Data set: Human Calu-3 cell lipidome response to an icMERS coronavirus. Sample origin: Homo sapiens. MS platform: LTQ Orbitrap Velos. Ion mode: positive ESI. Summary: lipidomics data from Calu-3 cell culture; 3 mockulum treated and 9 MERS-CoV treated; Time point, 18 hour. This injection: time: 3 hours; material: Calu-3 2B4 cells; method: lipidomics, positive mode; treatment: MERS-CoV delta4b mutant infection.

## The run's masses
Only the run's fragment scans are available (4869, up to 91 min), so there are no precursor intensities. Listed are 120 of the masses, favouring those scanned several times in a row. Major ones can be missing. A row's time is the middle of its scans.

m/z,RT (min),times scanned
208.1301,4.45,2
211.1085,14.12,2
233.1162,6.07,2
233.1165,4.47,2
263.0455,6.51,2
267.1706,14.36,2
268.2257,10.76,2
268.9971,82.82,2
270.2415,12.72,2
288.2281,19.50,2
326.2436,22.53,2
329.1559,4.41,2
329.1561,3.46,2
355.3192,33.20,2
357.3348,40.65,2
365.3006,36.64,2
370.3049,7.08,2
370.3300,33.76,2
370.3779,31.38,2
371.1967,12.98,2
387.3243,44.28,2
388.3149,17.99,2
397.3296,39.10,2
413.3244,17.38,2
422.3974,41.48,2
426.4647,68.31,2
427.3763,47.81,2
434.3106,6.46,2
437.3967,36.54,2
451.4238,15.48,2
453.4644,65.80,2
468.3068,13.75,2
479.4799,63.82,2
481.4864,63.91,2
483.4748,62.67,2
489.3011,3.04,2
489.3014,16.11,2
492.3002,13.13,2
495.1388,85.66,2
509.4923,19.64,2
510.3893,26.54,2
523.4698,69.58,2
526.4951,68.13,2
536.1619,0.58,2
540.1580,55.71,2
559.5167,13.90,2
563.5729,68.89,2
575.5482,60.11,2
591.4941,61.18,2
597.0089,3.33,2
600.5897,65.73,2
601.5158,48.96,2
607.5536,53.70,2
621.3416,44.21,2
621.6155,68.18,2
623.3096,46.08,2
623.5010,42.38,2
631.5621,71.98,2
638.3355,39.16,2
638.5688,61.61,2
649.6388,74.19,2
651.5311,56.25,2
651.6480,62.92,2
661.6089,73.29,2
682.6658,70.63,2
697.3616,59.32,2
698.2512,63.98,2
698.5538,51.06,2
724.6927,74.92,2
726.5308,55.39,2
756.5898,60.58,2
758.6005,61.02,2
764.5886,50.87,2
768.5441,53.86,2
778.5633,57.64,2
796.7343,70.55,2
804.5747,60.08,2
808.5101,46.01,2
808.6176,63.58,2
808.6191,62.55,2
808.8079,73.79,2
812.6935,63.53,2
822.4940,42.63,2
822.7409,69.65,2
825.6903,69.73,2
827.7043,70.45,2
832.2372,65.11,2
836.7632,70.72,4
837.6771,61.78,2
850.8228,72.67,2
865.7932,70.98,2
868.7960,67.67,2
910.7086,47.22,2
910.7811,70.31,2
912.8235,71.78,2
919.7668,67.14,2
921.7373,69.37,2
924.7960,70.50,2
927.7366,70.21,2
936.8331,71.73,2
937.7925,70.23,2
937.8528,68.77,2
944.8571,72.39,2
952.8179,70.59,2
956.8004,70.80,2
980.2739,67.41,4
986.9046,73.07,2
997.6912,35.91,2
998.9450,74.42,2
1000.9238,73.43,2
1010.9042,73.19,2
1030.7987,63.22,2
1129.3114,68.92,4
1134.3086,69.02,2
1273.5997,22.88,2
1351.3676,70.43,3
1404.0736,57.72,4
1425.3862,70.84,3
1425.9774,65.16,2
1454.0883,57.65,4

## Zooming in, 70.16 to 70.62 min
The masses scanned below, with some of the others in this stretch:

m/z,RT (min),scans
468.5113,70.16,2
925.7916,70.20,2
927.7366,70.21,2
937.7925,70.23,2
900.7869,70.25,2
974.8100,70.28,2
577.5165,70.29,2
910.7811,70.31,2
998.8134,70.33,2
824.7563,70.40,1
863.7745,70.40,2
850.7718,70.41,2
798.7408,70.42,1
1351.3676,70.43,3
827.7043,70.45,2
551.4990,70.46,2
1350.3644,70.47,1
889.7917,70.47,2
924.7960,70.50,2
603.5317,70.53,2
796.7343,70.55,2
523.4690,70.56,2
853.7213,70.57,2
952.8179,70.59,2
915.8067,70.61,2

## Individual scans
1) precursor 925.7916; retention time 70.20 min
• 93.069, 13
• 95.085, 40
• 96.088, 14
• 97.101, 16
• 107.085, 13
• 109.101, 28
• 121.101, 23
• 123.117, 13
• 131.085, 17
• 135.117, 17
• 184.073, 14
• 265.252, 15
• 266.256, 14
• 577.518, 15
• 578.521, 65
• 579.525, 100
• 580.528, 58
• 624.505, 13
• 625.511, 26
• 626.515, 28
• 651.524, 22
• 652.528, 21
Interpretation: Best ion formula, uncertain: C58H105N2O6+. Another ion of the same compound would help confirm this. Confidence 0.72.
Peak formulas, by exact mass:
  93.069 = C7H9+
  95.085 = C7H11+
  97.101 = C7H13+
  107.085 = C8H11+
  109.101 = C8H13+
  121.101 = C9H13+
  123.117 = C9H15+
  131.085 = C10H11+
  135.117 = C10H15+
  265.252 = C18H33O+
  577.518 = C37H69O4+
  579.525 = C39H67N2O+
  580.528 = C36H70NO4+
  624.505 = C36H68N2O6+•
  626.515 = C40H68NO4+
  651.524 = C42H69NO4+•
  652.528 = C42H70NO4+

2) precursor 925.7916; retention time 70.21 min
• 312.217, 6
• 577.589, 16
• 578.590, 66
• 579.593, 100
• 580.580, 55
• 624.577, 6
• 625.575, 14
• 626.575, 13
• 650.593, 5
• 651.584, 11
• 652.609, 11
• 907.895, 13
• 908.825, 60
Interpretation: Best ion formula, uncertain: C58H105N2O6+. Another ion of the same compound would help confirm this. Confidence 0.66.
Peak formulas, by exact mass:
  312.217 = C17H30NO4+
  577.589 = C39H77O2+
  580.580 = C41H74N+
  625.575 = C39H77O5+
  626.575 = C41H74N2O2+•
  651.584 = C43H75N2O2+

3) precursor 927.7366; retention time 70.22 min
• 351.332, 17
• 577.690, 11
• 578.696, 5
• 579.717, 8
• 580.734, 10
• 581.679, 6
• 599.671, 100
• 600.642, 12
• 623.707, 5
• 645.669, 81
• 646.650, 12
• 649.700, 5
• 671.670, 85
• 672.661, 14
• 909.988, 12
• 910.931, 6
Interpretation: The ion is C59H100NaO6+. A better scan would help confirm this.

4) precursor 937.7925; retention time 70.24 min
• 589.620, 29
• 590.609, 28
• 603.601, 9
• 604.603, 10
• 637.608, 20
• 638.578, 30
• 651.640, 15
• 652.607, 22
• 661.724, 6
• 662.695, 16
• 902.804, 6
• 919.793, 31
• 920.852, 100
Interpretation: Best ion formula, uncertain: C59H105N2O6+. Another ion of the same compound would help confirm this.

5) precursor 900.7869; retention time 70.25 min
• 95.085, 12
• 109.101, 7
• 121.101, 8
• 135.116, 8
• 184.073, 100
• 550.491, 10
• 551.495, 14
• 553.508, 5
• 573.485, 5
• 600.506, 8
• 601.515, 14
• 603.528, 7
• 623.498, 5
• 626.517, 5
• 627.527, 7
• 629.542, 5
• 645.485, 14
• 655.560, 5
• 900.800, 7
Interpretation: Low-mass fragments fit 135.116 C10H15+, 121.101 C9H13+, 109.101 C8H13+, 95.085 C7H11+.

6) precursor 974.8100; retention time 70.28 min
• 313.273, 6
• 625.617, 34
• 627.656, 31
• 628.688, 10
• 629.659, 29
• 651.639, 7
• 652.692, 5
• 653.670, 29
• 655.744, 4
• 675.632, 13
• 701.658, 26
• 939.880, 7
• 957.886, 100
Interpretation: Best ion formula, uncertain: C63H108NO6+. Confidence 0.74. Likely class: Glycerolipids.
Peak formulas, by exact mass:
  313.273 = C19H37O3+
  625.617 = C43H79NO+•
  629.659 = C44H85O+
  675.632 = C47H81NO+•
  701.658 = C50H85O+

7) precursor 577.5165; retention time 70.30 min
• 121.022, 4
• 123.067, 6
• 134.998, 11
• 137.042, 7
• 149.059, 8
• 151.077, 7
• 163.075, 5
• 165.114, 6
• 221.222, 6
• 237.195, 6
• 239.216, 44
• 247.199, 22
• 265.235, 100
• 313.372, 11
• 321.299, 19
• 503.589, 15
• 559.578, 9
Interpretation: The ion is C37H69O4+. A better scan would help confirm this.

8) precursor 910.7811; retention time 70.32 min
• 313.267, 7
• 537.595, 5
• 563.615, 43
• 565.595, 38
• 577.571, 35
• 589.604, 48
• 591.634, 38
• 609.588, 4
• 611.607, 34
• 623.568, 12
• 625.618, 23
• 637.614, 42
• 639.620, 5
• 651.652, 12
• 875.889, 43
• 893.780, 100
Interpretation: Best ion formula, uncertain: C58H104NO6+.

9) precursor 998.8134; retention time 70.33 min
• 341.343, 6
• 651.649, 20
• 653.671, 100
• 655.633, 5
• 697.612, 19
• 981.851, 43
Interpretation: Best ion formula, uncertain: C65H108NO6+.

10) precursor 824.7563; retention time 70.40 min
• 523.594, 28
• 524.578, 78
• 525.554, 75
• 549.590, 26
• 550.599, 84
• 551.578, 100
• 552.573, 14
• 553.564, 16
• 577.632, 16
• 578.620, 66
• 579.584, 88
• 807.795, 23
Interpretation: Best ion formula, uncertain: C51H100NO6+. What was isolated is the M+2 isotope of that ion.

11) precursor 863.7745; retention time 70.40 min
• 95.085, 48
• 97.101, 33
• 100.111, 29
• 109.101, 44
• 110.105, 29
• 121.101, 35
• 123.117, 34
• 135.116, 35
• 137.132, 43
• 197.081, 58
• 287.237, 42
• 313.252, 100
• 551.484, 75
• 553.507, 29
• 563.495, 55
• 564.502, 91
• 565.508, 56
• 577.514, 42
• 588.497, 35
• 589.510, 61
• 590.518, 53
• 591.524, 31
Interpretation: Low-mass fragments fit 137.132 C10H17+, 135.116 C10H15+, 123.117 C9H15+, 121.101 C9H13+, 109.101 C8H13+, 97.101 C7H13+, 95.085 C7H11+.

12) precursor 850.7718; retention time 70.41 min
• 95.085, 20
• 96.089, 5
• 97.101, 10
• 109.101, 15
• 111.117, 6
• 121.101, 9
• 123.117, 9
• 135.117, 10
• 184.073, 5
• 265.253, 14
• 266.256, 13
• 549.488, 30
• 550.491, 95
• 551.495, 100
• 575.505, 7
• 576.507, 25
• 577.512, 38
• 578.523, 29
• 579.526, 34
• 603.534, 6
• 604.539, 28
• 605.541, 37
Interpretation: Best ion formula, uncertain: C53H102NO6+. What was isolated is the M+2 isotope of that ion.

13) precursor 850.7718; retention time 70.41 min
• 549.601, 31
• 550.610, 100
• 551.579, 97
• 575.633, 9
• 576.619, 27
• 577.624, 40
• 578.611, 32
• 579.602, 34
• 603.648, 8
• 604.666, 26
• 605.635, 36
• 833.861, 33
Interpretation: Best ion formula, uncertain: C53H102NO6+. What was isolated is the M+2 isotope of that ion.

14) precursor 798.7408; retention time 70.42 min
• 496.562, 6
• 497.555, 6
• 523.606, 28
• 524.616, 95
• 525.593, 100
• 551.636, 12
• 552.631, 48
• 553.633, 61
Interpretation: Best ion formula, uncertain: C49H98NO6+. What was isolated is the M+2 isotope of that ion.

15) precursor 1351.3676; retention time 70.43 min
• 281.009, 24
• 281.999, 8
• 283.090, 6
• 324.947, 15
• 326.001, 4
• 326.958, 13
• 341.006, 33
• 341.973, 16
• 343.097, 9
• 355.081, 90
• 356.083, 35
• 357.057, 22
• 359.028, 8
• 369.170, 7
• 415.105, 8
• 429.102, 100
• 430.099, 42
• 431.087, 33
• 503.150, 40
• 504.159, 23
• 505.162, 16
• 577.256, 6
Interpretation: Reads as siloxane background ion. A better scan would help confirm this. Confidence 0.93.

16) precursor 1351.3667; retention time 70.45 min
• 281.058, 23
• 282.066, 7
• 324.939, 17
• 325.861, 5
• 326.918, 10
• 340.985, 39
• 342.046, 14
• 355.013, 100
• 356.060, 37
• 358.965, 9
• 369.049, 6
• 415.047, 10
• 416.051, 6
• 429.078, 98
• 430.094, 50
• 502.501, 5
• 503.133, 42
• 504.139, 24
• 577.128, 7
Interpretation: Reads as siloxane background ion. A better scan would help confirm this. Confidence 0.93.

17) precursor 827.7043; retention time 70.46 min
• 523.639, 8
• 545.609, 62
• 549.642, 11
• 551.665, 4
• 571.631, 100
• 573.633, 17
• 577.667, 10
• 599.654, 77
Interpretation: The ion is C51H96NaO6+. A better scan would help confirm this.

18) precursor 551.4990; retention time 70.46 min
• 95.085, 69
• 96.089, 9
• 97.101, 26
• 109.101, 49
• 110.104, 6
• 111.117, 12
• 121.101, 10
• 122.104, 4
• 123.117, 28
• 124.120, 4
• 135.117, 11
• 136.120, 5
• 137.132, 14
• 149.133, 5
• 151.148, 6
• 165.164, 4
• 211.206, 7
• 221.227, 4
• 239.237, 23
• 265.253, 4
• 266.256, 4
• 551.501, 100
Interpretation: Best ion formula, uncertain: C35H67O4+. A better scan would help confirm this. Confidence 0.79.
Peak formulas, by exact mass:
  95.085 = C7H11+
  97.101 = C7H13+
  109.101 = C8H13+
  111.117 = C8H15+
  121.101 = C9H13+
  123.117 = C9H15+
  135.117 = C10H15+
  137.132 = C10H17+
  149.133 = C11H17+
  151.148 = C11H19+
  165.164 = C12H21+
  211.206 = C14H27O+
  221.227 = C16H29+
  239.237 = C16H31O+
  265.253 = C18H33O+
  551.501 = precursor

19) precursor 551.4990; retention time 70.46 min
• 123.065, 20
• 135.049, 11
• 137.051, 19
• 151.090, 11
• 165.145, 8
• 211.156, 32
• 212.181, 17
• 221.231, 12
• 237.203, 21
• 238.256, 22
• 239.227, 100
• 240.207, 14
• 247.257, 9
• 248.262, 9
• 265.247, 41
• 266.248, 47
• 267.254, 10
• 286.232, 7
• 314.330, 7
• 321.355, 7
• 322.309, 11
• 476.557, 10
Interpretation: Best ion formula, uncertain: C35H67O4+. A better scan would help confirm this.

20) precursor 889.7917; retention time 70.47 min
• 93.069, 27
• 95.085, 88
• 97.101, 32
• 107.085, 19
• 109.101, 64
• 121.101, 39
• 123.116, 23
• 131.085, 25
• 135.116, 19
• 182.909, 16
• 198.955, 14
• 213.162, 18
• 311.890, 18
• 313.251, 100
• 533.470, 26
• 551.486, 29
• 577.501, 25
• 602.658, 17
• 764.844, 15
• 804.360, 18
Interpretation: Low-mass fragments fit 135.116 C10H15+, 131.085 C10H11+, 123.116 C9H15+, 121.101 C9H13+, 109.101 C8H13+, 107.085 C8H11+, 97.101 C7H13+, 95.085 C7H11+, 93.069 C7H9+.

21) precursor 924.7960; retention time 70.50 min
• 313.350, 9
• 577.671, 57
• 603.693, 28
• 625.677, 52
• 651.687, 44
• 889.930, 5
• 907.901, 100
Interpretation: Best ion formula, uncertain: C59H106NO6+.

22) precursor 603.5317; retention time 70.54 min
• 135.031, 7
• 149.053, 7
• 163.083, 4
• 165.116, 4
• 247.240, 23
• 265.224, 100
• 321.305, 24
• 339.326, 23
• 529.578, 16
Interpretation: The ion is C39H71O4+. A better scan would help confirm this.

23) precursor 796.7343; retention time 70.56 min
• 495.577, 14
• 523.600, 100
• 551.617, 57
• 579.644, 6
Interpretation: The ion is C49H98NO6+. A better scan would help confirm this.

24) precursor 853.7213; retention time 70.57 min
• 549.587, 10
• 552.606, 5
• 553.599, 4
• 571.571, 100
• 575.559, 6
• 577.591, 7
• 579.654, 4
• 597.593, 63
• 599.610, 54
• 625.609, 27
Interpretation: The ion is C53H98NaO6+. A better scan would help confirm this.

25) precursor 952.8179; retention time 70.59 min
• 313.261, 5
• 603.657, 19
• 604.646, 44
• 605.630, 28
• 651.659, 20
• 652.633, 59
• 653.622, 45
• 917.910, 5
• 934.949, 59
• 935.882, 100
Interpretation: Best ion formula, uncertain: C61H108NO6+. What was isolated is the M+2 isotope of that ion.

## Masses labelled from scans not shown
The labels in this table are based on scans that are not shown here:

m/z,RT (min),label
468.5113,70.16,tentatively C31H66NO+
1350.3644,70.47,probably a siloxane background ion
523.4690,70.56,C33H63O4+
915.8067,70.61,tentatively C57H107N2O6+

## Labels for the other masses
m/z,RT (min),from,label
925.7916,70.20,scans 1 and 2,tentatively C58H105N2O6+
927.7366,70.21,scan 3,probably C59H100NaO6+
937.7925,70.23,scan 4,tentatively C59H105N2O6+
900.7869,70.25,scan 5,unlabelled
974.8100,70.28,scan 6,tentatively C63H108NO6+
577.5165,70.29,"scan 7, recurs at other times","probably C37H69O4+ (perhaps background, or a peak's tail)"
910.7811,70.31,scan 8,tentatively C58H104NO6+
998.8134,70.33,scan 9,tentatively C65H108NO6+
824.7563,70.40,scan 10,perhaps an isotope peak of C51H100NO6+
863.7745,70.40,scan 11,unlabelled
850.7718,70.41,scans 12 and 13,perhaps an isotope peak of C53H102NO6+
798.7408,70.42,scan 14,perhaps an isotope peak of C49H98NO6+
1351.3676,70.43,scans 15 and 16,probably a siloxane background ion
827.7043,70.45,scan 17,probably C51H96NaO6+
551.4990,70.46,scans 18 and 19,tentatively C35H67O4+
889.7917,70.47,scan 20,unlabelled
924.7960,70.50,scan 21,tentatively C59H106NO6+
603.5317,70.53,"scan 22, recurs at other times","probably C39H71O4+ (perhaps background, or a peak's tail)"
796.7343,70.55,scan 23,probably C49H98NO6+
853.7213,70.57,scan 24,probably C53H98NaO6+
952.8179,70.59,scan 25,perhaps an isotope peak of C61H108NO6+